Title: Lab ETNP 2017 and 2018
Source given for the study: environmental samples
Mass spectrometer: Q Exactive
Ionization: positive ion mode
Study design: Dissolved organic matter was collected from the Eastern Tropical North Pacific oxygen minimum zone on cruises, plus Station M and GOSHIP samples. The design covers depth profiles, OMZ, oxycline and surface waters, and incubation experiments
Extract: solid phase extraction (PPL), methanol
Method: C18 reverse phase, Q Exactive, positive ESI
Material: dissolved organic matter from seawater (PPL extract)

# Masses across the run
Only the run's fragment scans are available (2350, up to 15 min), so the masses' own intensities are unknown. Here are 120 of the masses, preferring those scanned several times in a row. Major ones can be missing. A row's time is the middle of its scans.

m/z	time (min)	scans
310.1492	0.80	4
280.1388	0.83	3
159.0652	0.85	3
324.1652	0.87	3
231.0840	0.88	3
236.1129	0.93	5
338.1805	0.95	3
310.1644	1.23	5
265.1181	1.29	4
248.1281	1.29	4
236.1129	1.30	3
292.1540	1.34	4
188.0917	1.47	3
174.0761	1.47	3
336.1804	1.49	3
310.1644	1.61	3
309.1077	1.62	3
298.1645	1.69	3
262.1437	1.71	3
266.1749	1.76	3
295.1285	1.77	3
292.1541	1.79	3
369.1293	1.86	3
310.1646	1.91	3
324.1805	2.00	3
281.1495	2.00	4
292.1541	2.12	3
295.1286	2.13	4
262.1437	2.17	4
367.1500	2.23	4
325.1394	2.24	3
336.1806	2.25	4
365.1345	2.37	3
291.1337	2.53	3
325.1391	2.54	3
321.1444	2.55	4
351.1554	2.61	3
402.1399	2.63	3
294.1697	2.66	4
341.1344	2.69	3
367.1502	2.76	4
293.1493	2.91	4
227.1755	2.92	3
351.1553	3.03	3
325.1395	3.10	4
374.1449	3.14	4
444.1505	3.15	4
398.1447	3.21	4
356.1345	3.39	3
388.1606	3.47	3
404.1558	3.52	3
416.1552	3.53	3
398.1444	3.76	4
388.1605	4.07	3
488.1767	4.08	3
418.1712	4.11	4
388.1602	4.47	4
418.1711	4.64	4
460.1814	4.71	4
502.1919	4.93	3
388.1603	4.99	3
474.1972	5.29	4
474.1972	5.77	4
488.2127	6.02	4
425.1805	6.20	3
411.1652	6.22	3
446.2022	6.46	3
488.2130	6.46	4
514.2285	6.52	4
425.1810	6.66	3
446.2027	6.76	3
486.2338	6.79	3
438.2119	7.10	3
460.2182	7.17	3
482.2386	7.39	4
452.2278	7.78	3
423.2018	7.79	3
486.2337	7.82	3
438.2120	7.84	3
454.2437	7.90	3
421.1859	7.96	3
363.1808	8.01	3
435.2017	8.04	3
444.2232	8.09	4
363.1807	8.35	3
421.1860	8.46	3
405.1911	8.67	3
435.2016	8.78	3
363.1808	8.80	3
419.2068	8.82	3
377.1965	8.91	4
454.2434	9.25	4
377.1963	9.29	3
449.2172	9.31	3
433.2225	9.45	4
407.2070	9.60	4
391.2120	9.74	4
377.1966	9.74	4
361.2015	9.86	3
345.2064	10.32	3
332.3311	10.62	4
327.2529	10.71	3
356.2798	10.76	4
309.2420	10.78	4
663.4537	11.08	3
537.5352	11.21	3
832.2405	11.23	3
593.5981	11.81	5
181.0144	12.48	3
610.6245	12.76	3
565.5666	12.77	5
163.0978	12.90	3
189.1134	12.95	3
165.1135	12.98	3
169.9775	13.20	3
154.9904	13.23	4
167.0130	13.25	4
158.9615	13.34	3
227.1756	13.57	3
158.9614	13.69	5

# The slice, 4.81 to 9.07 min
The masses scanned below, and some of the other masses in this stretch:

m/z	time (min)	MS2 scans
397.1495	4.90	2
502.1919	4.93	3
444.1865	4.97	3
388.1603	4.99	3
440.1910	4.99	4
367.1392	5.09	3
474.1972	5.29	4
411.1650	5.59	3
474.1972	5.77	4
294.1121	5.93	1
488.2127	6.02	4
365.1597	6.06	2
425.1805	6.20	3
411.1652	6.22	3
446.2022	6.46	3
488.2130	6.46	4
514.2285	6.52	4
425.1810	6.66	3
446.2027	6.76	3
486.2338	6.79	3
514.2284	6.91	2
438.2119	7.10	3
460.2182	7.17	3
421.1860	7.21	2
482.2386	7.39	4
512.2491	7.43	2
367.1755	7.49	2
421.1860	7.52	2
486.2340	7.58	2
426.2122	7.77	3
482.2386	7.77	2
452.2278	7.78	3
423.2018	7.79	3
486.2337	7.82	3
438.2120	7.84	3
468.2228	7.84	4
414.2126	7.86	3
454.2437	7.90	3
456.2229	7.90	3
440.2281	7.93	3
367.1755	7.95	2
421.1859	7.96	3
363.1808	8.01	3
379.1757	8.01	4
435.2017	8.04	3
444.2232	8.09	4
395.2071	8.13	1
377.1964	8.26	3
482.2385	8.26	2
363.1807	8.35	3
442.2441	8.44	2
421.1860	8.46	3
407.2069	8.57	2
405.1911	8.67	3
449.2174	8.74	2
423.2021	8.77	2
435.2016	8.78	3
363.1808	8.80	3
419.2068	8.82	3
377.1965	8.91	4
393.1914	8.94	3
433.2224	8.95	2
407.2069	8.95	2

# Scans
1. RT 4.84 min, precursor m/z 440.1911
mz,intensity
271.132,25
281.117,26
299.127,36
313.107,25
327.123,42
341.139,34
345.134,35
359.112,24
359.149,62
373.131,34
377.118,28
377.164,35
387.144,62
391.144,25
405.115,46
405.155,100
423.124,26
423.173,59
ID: C21H30NO9+; most likely C21H26O9 as [M+NH4]+. No structure assigned. Confidence 0.93.
Peak formulas, by exact mass: m/z 271.132 C17H19O3+ | m/z 281.117 C18H17O3+ | m/z 299.127 C18H19O4+ | m/z 313.107 C18H17O5+ | m/z 327.123 C19H19O5+ | m/z 341.139 C20H21O5+ | m/z 345.134 C19H21O6+ | m/z 359.112 C19H19O7+ | m/z 359.149 C20H23O6+ | m/z 387.144 C21H23O7+ loss of 2 H2O + NH3 | m/z 405.155 C21H25O8+ loss of H2O + NH3

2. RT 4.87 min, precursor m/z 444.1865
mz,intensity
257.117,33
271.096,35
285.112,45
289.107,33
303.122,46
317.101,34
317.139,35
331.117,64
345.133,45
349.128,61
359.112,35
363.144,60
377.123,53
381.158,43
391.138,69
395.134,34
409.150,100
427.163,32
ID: C20H30NO10+; most likely C20H26O10 as [M+NH4]+. No structure assigned. Confidence 0.97.
Peak formulas, by exact mass: m/z 285.112 C17H17O4+ | m/z 303.122 C17H19O5+ | m/z 317.101 C17H17O6+ | m/z 317.139 C18H21O5+ | m/z 331.117 C18H19O6+ | m/z 345.133 C19H21O6+ | m/z 349.128 C18H21O7+ | m/z 359.112 C19H19O7+ | m/z 363.144 C19H23O7+ | m/z 377.123 C19H21O8+ | m/z 391.138 C20H23O8+ loss of 2 H2O + NH3 | m/z 395.134 C19H23O9+ | m/z 409.150 C20H25O9+ loss of H2O + NH3

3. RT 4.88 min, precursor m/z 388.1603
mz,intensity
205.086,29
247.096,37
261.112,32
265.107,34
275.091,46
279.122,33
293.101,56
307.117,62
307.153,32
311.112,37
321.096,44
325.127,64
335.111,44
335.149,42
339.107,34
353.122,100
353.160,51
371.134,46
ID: C17H26NO9+; most likely C17H22O9 as [M+NH4]+. No structure assigned. Confidence 0.99. Class: Prenol lipids.
Peak formulas, by exact mass: m/z 205.086 C12H13O3+ | m/z 247.096 C14H15O4+ | m/z 261.112 C15H17O4+ | m/z 265.107 C14H17O5+ | m/z 275.091 C15H15O5+ | m/z 279.122 C15H19O5+ | m/z 293.101 C15H17O6+ | m/z 307.117 C16H19O6+ | m/z 311.112 C15H19O7+ loss of C2H7NO2 | m/z 321.096 C16H17O7+ | m/z 325.127 C16H21O7+ loss of CH5NO2 | m/z 335.111 C17H19O7+ loss of 2 H2O + NH3 | m/z 339.107 C16H19O8+ | m/z 353.122 C17H21O8+ loss of H2O + NH3 | m/z 371.134 C17H23O9+ loss of NH3

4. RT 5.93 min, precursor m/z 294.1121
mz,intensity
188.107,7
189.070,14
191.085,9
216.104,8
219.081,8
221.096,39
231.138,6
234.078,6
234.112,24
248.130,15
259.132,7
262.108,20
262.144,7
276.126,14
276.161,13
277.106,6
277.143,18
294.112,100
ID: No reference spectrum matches. No confident formula. Precursor loses C2H5NO2 to 219.081.

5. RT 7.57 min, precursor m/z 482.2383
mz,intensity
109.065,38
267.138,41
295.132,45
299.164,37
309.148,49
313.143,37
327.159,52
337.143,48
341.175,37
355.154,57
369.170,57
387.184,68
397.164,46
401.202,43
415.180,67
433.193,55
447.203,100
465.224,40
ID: The ion is C24H36NO9+. Confidence 1.00.
Peak formulas, by exact mass: m/z 109.065 C7H9O+ | m/z 299.164 C19H23O3+ | m/z 337.143 C21H21O4+ | m/z 341.175 C21H25O4+ | m/z 355.154 C21H23O5+ | m/z 369.170 C22H25O5+ | m/z 397.164 C23H25O6+ | m/z 447.203 C24H31O8+ loss of H2O + NH3

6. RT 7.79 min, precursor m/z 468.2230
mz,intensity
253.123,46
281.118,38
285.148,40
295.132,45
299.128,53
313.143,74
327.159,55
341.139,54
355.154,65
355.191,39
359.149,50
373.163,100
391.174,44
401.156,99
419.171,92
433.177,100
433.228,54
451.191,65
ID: C23H34NO9+; most likely C23H30O9 as [M+NH4]+. No structure assigned. Confidence 0.95.
Peak formulas, by exact mass: m/z 253.123 C17H17O2+ | m/z 285.148 C18H21O3+ | m/z 327.159 C20H23O4+ | m/z 341.139 C20H21O5+ | m/z 355.154 C21H23O5+ | m/z 355.191 C22H27O4+ | m/z 359.149 C20H23O6+ | m/z 373.163 C21H25O6+ | m/z 391.174 C21H27O7+ loss of C2H7NO2 | m/z 419.171 C22H27O8+

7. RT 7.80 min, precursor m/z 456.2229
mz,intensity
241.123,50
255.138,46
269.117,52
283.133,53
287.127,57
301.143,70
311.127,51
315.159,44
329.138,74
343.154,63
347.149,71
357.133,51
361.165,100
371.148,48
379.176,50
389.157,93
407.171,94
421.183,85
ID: C22H34NO9+; most likely C22H30O9 as [M+NH4]+. No structure assigned. Confidence 0.96.
Peak formulas, by exact mass: m/z 241.123 C16H17O2+ | m/z 311.127 C19H19O4+ | m/z 315.159 C19H23O4+ | m/z 329.138 C19H21O5+ | m/z 343.154 C20H23O5+ | m/z 347.149 C19H23O6+ | m/z 357.133 C20H21O6+ | m/z 361.165 C20H25O6+ | m/z 371.148 C21H23O6+ | m/z 379.176 C20H27O7+ loss of C2H7NO2 | m/z 389.157 C21H25O7+ | m/z 407.171 C21H27O8+

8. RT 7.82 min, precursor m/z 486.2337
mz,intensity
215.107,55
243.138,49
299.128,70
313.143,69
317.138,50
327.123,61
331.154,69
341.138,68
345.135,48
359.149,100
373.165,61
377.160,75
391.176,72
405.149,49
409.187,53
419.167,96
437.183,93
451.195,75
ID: C23H36NO10+; most likely C23H32O10 as [M+NH4]+. No structure assigned. Confidence 0.96.
Peak formulas, by exact mass: m/z 215.107 C14H15O2+ | m/z 243.138 C16H19O2+ | m/z 341.138 C20H21O5+ | m/z 359.149 C20H23O6+ | m/z 373.165 C21H25O6+ | m/z 377.160 C20H25O7+ | m/z 391.176 C21H27O7+ | m/z 409.187 C21H29O8+ loss of C2H7NO2 | m/z 437.183 C22H29O9+ | m/z 451.195 C23H31O9+ loss of H2O + NH3

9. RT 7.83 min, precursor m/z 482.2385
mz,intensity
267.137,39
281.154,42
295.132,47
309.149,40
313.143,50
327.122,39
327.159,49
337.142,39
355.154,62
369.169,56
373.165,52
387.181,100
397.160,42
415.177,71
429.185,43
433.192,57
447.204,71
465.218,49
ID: C24H36NO9+; most likely C24H32O9 as [M+NH4]+. No structure assigned. Confidence 0.96.
Peak formulas, by exact mass: m/z 337.142 C21H21O4+ | m/z 355.154 C21H23O5+ | m/z 369.169 C22H25O5+ | m/z 373.165 C21H25O6+ | m/z 387.181 C22H27O6+ | m/z 415.177 C23H27O7+ | m/z 447.204 C24H31O8+ loss of H2O + NH3

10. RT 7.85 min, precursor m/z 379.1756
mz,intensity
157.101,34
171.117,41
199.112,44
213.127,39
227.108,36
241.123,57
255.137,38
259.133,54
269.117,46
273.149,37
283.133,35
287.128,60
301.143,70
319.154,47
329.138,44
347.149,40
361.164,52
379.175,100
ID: The ion is C20H27O7+. Confidence 1.00.
Peak formulas, by exact mass: m/z 157.101 C12H13+ | m/z 171.117 C13H15+ | m/z 199.112 C14H15O+ | m/z 213.127 C15H17O+ | m/z 227.108 C15H15O2+ | m/z 241.123 C16H17O2+ | m/z 255.137 C17H19O2+ | m/z 259.133 C16H19O3+ | m/z 269.117 C17H17O3+ | m/z 273.149 C17H21O3+ | m/z 283.133 C18H19O3+ | m/z 287.128 C17H19O4+ loss of C3H8O3 | m/z 301.143 C18H21O4+ loss of C2H6O3 | m/z 319.154 C18H23O5+ loss of C2H4O2 | m/z 329.138 C19H21O5+ | m/z 347.149 C19H23O6+ loss of CH4O | m/z 361.164 C20H25O6+ loss of H2O | m/z 379.175 precursor

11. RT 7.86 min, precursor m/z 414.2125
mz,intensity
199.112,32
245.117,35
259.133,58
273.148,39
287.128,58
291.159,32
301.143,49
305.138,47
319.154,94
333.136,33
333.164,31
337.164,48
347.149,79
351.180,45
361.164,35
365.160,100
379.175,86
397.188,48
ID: C20H32NO8+; most likely C20H28O8 as [M+NH4]+. No structure assigned. Confidence 0.97.
Peak formulas, by exact mass: m/z 199.112 C14H15O+ | m/z 273.148 C17H21O3+ | m/z 287.128 C17H19O4+ | m/z 291.159 C17H23O4+ | m/z 301.143 C18H21O4+ | m/z 305.138 C17H21O5+ | m/z 319.154 C18H23O5+ | m/z 337.164 C18H25O6+ loss of C2H7NO2 | m/z 347.149 C19H23O6+ | m/z 351.180 C19H27O6+ loss of CH5NO2 | m/z 361.164 C20H25O6+ loss of 2 H2O + NH3 | m/z 365.160 C19H25O7+ | m/z 379.175 C20H27O7+ loss of H2O + NH3

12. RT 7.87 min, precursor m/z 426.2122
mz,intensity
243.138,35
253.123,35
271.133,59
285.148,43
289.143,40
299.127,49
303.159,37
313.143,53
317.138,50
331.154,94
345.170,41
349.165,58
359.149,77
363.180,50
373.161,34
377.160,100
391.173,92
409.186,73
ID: The ion is C21H32NO8+. Confidence 1.00.
Peak formulas, by exact mass: m/z 243.138 C16H19O2+ | m/z 285.148 C18H21O3+ | m/z 289.143 C17H21O4+ | m/z 299.127 C18H19O4+ | m/z 303.159 C18H23O4+ | m/z 313.143 C19H21O4+ | m/z 317.138 C18H21O5+ | m/z 331.154 C19H23O5+ | m/z 345.170 C20H25O5+ | m/z 349.165 C19H25O6+ loss of C2H7NO2 | m/z 359.149 C20H23O6+ | m/z 363.180 C20H27O6+ loss of CH5NO2 | m/z 377.160 C20H25O7+ | m/z 391.173 C21H27O7+ loss of H2O + NH3 | m/z 409.186 C21H29O8+ loss of NH3

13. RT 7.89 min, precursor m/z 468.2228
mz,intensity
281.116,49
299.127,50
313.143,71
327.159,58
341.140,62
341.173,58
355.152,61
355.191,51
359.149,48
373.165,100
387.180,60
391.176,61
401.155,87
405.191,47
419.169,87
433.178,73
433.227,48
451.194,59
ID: The ion is C23H34NO9+. Confidence 1.00.
Peak formulas, by exact mass: m/z 327.159 C20H23O4+ | m/z 341.173 C21H25O4+ | m/z 355.152 C21H23O5+ | m/z 355.191 C22H27O4+ | m/z 359.149 C20H23O6+ | m/z 373.165 C21H25O6+ | m/z 387.180 C22H27O6+ | m/z 391.176 C21H27O7+ loss of C2H7NO2 | m/z 405.191 C22H29O7+ loss of CH5NO2 | m/z 419.169 C22H27O8+ | m/z 451.194 C23H31O9+ loss of NH3

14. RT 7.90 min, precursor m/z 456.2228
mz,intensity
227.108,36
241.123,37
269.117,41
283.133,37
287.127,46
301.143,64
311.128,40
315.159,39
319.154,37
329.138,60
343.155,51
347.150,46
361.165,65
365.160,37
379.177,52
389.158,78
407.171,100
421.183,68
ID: C22H34NO9+; most likely C22H30O9 as [M+NH4]+. No structure assigned. Confidence 0.96.
Peak formulas, by exact mass: m/z 227.108 C15H15O2+ | m/z 241.123 C16H17O2+ | m/z 311.128 C19H19O4+ | m/z 315.159 C19H23O4+ | m/z 319.154 C18H23O5+ | m/z 329.138 C19H21O5+ | m/z 343.155 C20H23O5+ | m/z 347.150 C19H23O6+ | m/z 361.165 C20H25O6+ | m/z 365.160 C19H25O7+ loss of C3H9NO2 | m/z 379.177 C20H27O7+ loss of C2H7NO2 | m/z 389.158 C21H25O7+ | m/z 407.171 C21H27O8+

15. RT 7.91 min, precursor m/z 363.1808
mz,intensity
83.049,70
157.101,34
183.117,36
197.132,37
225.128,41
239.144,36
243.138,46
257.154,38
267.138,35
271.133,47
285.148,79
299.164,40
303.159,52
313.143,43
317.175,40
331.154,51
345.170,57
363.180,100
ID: The ion is C20H27O6+. Confidence 1.00.
Peak formulas, by exact mass: m/z 83.049 C5H7O+ | m/z 157.101 C12H13+ | m/z 183.117 C14H15+ | m/z 197.132 C15H17+ | m/z 225.128 C16H17O+ | m/z 239.144 C17H19O+ | m/z 243.138 C16H19O2+ | m/z 257.154 C17H21O2+ | m/z 267.138 C18H19O2+ | m/z 271.133 C17H19O3+ loss of C3H8O3 | m/z 285.148 C18H21O3+ loss of C2H6O3 | m/z 299.164 C19H23O3+ loss of CH2O2 + H2O | m/z 303.159 C18H23O4+ loss of C2H4O2 | m/z 313.143 C19H21O4+ | m/z 317.175 C19H25O4+ loss of CH2O2 | m/z 331.154 C19H23O5+ loss of CH4O | m/z 345.170 C20H25O5+ loss of H2O | m/z 363.180 precursor

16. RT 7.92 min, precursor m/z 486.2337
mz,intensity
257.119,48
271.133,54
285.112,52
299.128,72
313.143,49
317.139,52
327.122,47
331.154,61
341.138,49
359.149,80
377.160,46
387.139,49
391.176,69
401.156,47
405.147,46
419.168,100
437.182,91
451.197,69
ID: C23H36NO10+; most likely C23H32O10 as [M+NH4]+. No structure assigned. Confidence 0.95.
Peak formulas, by exact mass: m/z 257.119 C16H17O3+ | m/z 341.138 C20H21O5+ | m/z 359.149 C20H23O6+ | m/z 377.160 C20H25O7+ | m/z 391.176 C21H27O7+ | m/z 419.168 C22H27O8+ | m/z 437.182 C22H29O9+ | m/z 451.197 C23H31O9+ loss of H2O + NH3

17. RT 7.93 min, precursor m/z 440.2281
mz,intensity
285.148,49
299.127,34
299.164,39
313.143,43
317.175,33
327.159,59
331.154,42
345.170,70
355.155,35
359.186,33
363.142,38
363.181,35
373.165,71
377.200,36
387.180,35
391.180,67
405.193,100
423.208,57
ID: C22H34NO8+; most likely C22H30O8 as [M+NH4]+. No structure assigned. Confidence 0.99.
Peak formulas, by exact mass: m/z 299.164 C19H23O3+ | m/z 313.143 C19H21O4+ | m/z 317.175 C19H25O4+ | m/z 327.159 C20H23O4+ | m/z 331.154 C19H23O5+ | m/z 345.170 C20H25O5+ | m/z 355.155 C21H23O5+ | m/z 359.186 C21H27O5+ | m/z 363.142 C19H23O7+ | m/z 363.181 C20H27O6+ loss of C2H7NO2 | m/z 373.165 C21H25O6+ | m/z 387.180 C22H27O6+ loss of 2 H2O + NH3 | m/z 405.193 C22H29O7+ loss of H2O + NH3

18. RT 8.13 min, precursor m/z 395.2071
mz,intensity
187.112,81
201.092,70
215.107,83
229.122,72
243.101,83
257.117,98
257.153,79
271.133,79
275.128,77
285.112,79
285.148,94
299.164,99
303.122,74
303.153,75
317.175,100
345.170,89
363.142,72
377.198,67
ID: Reads as calcium adduct ion (CaC15H35N2O7+). Confidence 0.69.

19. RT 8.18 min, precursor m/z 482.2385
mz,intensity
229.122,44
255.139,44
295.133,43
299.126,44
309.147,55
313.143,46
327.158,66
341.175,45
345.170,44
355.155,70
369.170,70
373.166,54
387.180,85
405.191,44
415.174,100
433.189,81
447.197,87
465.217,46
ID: C24H36NO9+; most likely C24H32O9 as [M+NH4]+. No structure assigned. Confidence 0.96.
Peak formulas, by exact mass: m/z 229.122 C15H17O2+ | m/z 255.139 C17H19O2+ | m/z 341.175 C21H25O4+ | m/z 345.170 C20H25O5+ | m/z 355.155 C21H23O5+ | m/z 369.170 C22H25O5+ | m/z 373.166 C21H25O6+ | m/z 387.180 C22H27O6+ | m/z 405.191 C22H29O7+ loss of C2H7NO2 | m/z 415.174 C23H27O7+

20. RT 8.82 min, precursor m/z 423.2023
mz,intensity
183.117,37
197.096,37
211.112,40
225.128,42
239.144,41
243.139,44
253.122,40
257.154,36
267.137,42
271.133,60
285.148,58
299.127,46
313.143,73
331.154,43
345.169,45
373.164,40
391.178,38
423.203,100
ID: C22H31O8+; most likely C22H30O8 as [M+H]+. No structure assigned. Confidence 0.88.
Peak formulas, by exact mass: m/z 183.117 C14H15+ | m/z 197.096 C14H13O+ | m/z 211.112 C15H15O+ | m/z 225.128 C16H17O+ | m/z 239.144 C17H19O+ | m/z 243.139 C16H19O2+ | m/z 257.154 C17H21O2+ | m/z 271.133 C17H19O3+ | m/z 285.148 C18H21O3+ | m/z 313.143 C19H21O4+ | m/z 331.154 C19H23O5+ loss of C3H8O3 | m/z 345.169 C20H25O5+ loss of C2H6O3 | m/z 373.164 C21H25O6+ | m/z 423.203 precursor

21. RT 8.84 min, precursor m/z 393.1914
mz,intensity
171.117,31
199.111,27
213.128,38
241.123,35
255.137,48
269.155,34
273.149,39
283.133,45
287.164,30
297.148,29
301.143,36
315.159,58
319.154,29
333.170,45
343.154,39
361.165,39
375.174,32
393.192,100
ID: C21H29O7+; most likely C21H28O7 as [M+H]+. No structure assigned. Confidence 0.84.
Peak formulas, by exact mass: m/z 171.117 C13H15+ | m/z 199.111 C14H15O+ | m/z 213.128 C15H17O+ | m/z 241.123 C16H17O2+ | m/z 255.137 C17H19O2+ | m/z 269.155 C18H21O2+ | m/z 273.149 C17H21O3+ | m/z 283.133 C18H19O3+ | m/z 287.164 C18H23O3+ | m/z 297.148 C19H21O3+ | m/z 301.143 C18H21O4+ loss of C3H8O3 | m/z 315.159 C19H23O4+ loss of C2H6O3 | m/z 319.154 C18H23O5+ loss of C3H6O2 | m/z 333.170 C19H25O5+ loss of C2H4O2 | m/z 343.154 C20H23O5+ | m/z 361.165 C20H25O6+ loss of CH4O | m/z 393.192 precursor

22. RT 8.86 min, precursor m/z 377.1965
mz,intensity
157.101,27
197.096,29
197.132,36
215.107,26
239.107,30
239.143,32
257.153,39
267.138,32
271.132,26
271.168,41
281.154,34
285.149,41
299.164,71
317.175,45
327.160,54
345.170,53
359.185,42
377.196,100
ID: C21H29O6+; most likely C21H28O6 as [M+H]+. No structure assigned. Confidence 0.89.
Peak formulas, by exact mass: m/z 157.101 C12H13+ | m/z 197.096 C14H13O+ | m/z 197.132 C15H17+ | m/z 215.107 C14H15O2+ | m/z 239.143 C17H19O+ | m/z 257.153 C17H21O2+ | m/z 267.138 C18H19O2+ | m/z 271.132 C17H19O3+ | m/z 281.154 C19H21O2+ | m/z 285.149 C18H21O3+ loss of C3H8O3 | m/z 299.164 C19H23O3+ loss of C2H6O3 | m/z 317.175 C19H25O4+ loss of C2H4O2 | m/z 327.160 C20H23O4+ | m/z 345.170 C20H25O5+ loss of CH4O | m/z 359.185 C21H27O5+ loss of H2O | m/z 377.196 precursor

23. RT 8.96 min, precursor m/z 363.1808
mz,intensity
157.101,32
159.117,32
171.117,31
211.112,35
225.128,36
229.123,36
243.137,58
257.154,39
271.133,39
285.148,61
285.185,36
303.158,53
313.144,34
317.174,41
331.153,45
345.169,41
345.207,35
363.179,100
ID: C20H27O6+; most likely C20H26O6 as [M+H]+. No structure assigned. Confidence 0.87.
Peak formulas, by exact mass: m/z 157.101 C12H13+ | m/z 159.117 C12H15+ | m/z 171.117 C13H15+ | m/z 211.112 C15H15O+ | m/z 225.128 C16H17O+ | m/z 229.123 C15H17O2+ | m/z 243.137 C16H19O2+ | m/z 257.154 C17H21O2+ | m/z 271.133 C17H19O3+ loss of C3H8O3 | m/z 285.148 C18H21O3+ loss of C2H6O3 | m/z 285.185 C19H25O2+ loss of CH2O4 | m/z 303.158 C18H23O4+ loss of C2H4O2 | m/z 313.144 C19H21O4+ | m/z 317.174 C19H25O4+ loss of CH2O2 | m/z 331.153 C19H23O5+ loss of CH4O | m/z 345.169 C20H25O5+ loss of H2O | m/z 363.179 precursor

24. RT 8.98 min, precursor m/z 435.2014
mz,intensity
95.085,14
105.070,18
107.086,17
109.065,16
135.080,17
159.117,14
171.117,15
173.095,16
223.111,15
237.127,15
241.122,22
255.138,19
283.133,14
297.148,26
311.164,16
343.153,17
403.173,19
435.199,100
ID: Tentative composition C23H31O8+. Confidence 0.80. Class: Prenol lipids.
Peak formulas, by exact mass: m/z 95.085 C7H11+ | m/z 105.070 C8H9+ | m/z 107.086 C8H11+ | m/z 109.065 C7H9O+ | m/z 135.080 C9H11O+ | m/z 159.117 C12H15+ | m/z 171.117 C13H15+ | m/z 173.095 C12H13O+ | m/z 223.111 C16H15O+ | m/z 237.127 C17H17O+ | m/z 241.122 C16H17O2+ | m/z 255.138 C17H19O2+ | m/z 283.133 C18H19O3+ | m/z 297.148 C19H21O3+ | m/z 311.164 C20H23O3+ | m/z 343.153 C20H23O5+ loss of C3H8O3 | m/z 435.199 precursor

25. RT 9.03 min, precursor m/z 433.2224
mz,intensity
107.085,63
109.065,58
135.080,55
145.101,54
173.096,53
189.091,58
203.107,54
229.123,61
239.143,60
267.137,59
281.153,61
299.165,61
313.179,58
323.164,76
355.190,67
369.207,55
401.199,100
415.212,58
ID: Tentative composition C24H33O7+. Confidence 0.81.
Peak formulas, by exact mass: m/z 107.085 C8H11+ | m/z 109.065 C7H9O+ | m/z 135.080 C9H11O+ | m/z 145.101 C11H13+ | m/z 173.096 C12H13O+ | m/z 189.091 C12H13O2+ | m/z 203.107 C13H15O2+ | m/z 229.123 C15H17O2+ | m/z 239.143 C17H19O+ | m/z 267.137 C18H19O2+ | m/z 281.153 C19H21O2+ | m/z 299.165 C19H23O3+ | m/z 313.179 C20H25O3+ | m/z 323.164 C21H23O3+ | m/z 355.190 C22H27O4+ loss of C2H6O3 | m/z 369.207 C23H29O4+ loss of CH2O2 + H2O | m/z 415.212 C24H31O6+ loss of H2O

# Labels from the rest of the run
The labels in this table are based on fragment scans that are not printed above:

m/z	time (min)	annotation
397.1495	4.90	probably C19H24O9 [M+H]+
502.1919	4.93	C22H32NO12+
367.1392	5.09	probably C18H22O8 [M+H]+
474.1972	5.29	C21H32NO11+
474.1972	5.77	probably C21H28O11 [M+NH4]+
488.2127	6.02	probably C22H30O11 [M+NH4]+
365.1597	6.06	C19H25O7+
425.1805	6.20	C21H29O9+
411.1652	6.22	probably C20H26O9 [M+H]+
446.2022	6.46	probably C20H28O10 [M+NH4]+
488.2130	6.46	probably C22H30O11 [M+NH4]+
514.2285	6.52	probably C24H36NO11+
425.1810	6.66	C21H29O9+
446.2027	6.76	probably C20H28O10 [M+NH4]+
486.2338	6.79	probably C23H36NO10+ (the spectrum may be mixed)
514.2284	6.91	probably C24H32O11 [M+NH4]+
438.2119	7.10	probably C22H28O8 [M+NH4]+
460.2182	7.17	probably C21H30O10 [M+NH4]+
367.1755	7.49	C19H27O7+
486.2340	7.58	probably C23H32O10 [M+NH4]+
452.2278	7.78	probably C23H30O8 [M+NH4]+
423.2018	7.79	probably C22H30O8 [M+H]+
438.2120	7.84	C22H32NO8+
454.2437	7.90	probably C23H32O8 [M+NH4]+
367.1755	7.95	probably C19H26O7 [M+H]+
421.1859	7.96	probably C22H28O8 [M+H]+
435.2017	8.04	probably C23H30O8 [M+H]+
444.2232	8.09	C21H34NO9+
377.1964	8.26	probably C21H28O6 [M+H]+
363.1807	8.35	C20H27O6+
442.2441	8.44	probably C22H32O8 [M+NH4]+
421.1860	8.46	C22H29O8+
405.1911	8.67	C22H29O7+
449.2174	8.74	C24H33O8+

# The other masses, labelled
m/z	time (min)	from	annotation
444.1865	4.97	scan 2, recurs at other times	probably C20H26O10 [M+NH4]+ (perhaps background, or a peak's tail)
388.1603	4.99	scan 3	probably C17H22O9 [M+NH4]+
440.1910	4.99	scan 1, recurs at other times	probably C21H26O9 [M+NH4]+ (perhaps background, or a peak's tail)
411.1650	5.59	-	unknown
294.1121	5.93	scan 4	unknown
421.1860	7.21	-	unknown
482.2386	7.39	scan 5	C24H36NO9+
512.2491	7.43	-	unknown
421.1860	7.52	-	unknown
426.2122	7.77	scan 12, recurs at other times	C21H32NO8+ (perhaps background, or a peak's tail)
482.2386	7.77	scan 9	probably C24H32O9 [M+NH4]+
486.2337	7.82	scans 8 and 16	probably C23H32O10 [M+NH4]+
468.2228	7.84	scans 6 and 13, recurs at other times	probably C23H30O9 [M+NH4]+ (perhaps background, or a peak's tail)
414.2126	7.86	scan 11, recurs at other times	probably C20H28O8 [M+NH4]+ (perhaps background, or a peak's tail)
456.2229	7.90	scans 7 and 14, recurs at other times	probably C22H30O9 [M+NH4]+ (perhaps background, or a peak's tail)
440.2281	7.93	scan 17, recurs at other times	probably C22H30O8 [M+NH4]+ (perhaps background, or a peak's tail)
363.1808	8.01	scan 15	C20H27O6+
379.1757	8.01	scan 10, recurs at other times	C20H27O7+ (perhaps background, or a peak's tail)
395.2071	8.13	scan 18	probably a calcium adduct ion
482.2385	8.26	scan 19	probably C24H32O9 [M+NH4]+
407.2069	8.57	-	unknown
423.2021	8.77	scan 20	probably C22H30O8 [M+H]+
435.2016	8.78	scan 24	tentatively C23H31O8+
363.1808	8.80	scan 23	probably C20H26O6 [M+H]+
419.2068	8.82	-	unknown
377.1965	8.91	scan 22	probably C21H28O6 [M+H]+
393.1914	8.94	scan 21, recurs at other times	probably C21H28O7 [M+H]+ (perhaps background, or a peak's tail)
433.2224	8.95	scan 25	tentatively C24H33O7+
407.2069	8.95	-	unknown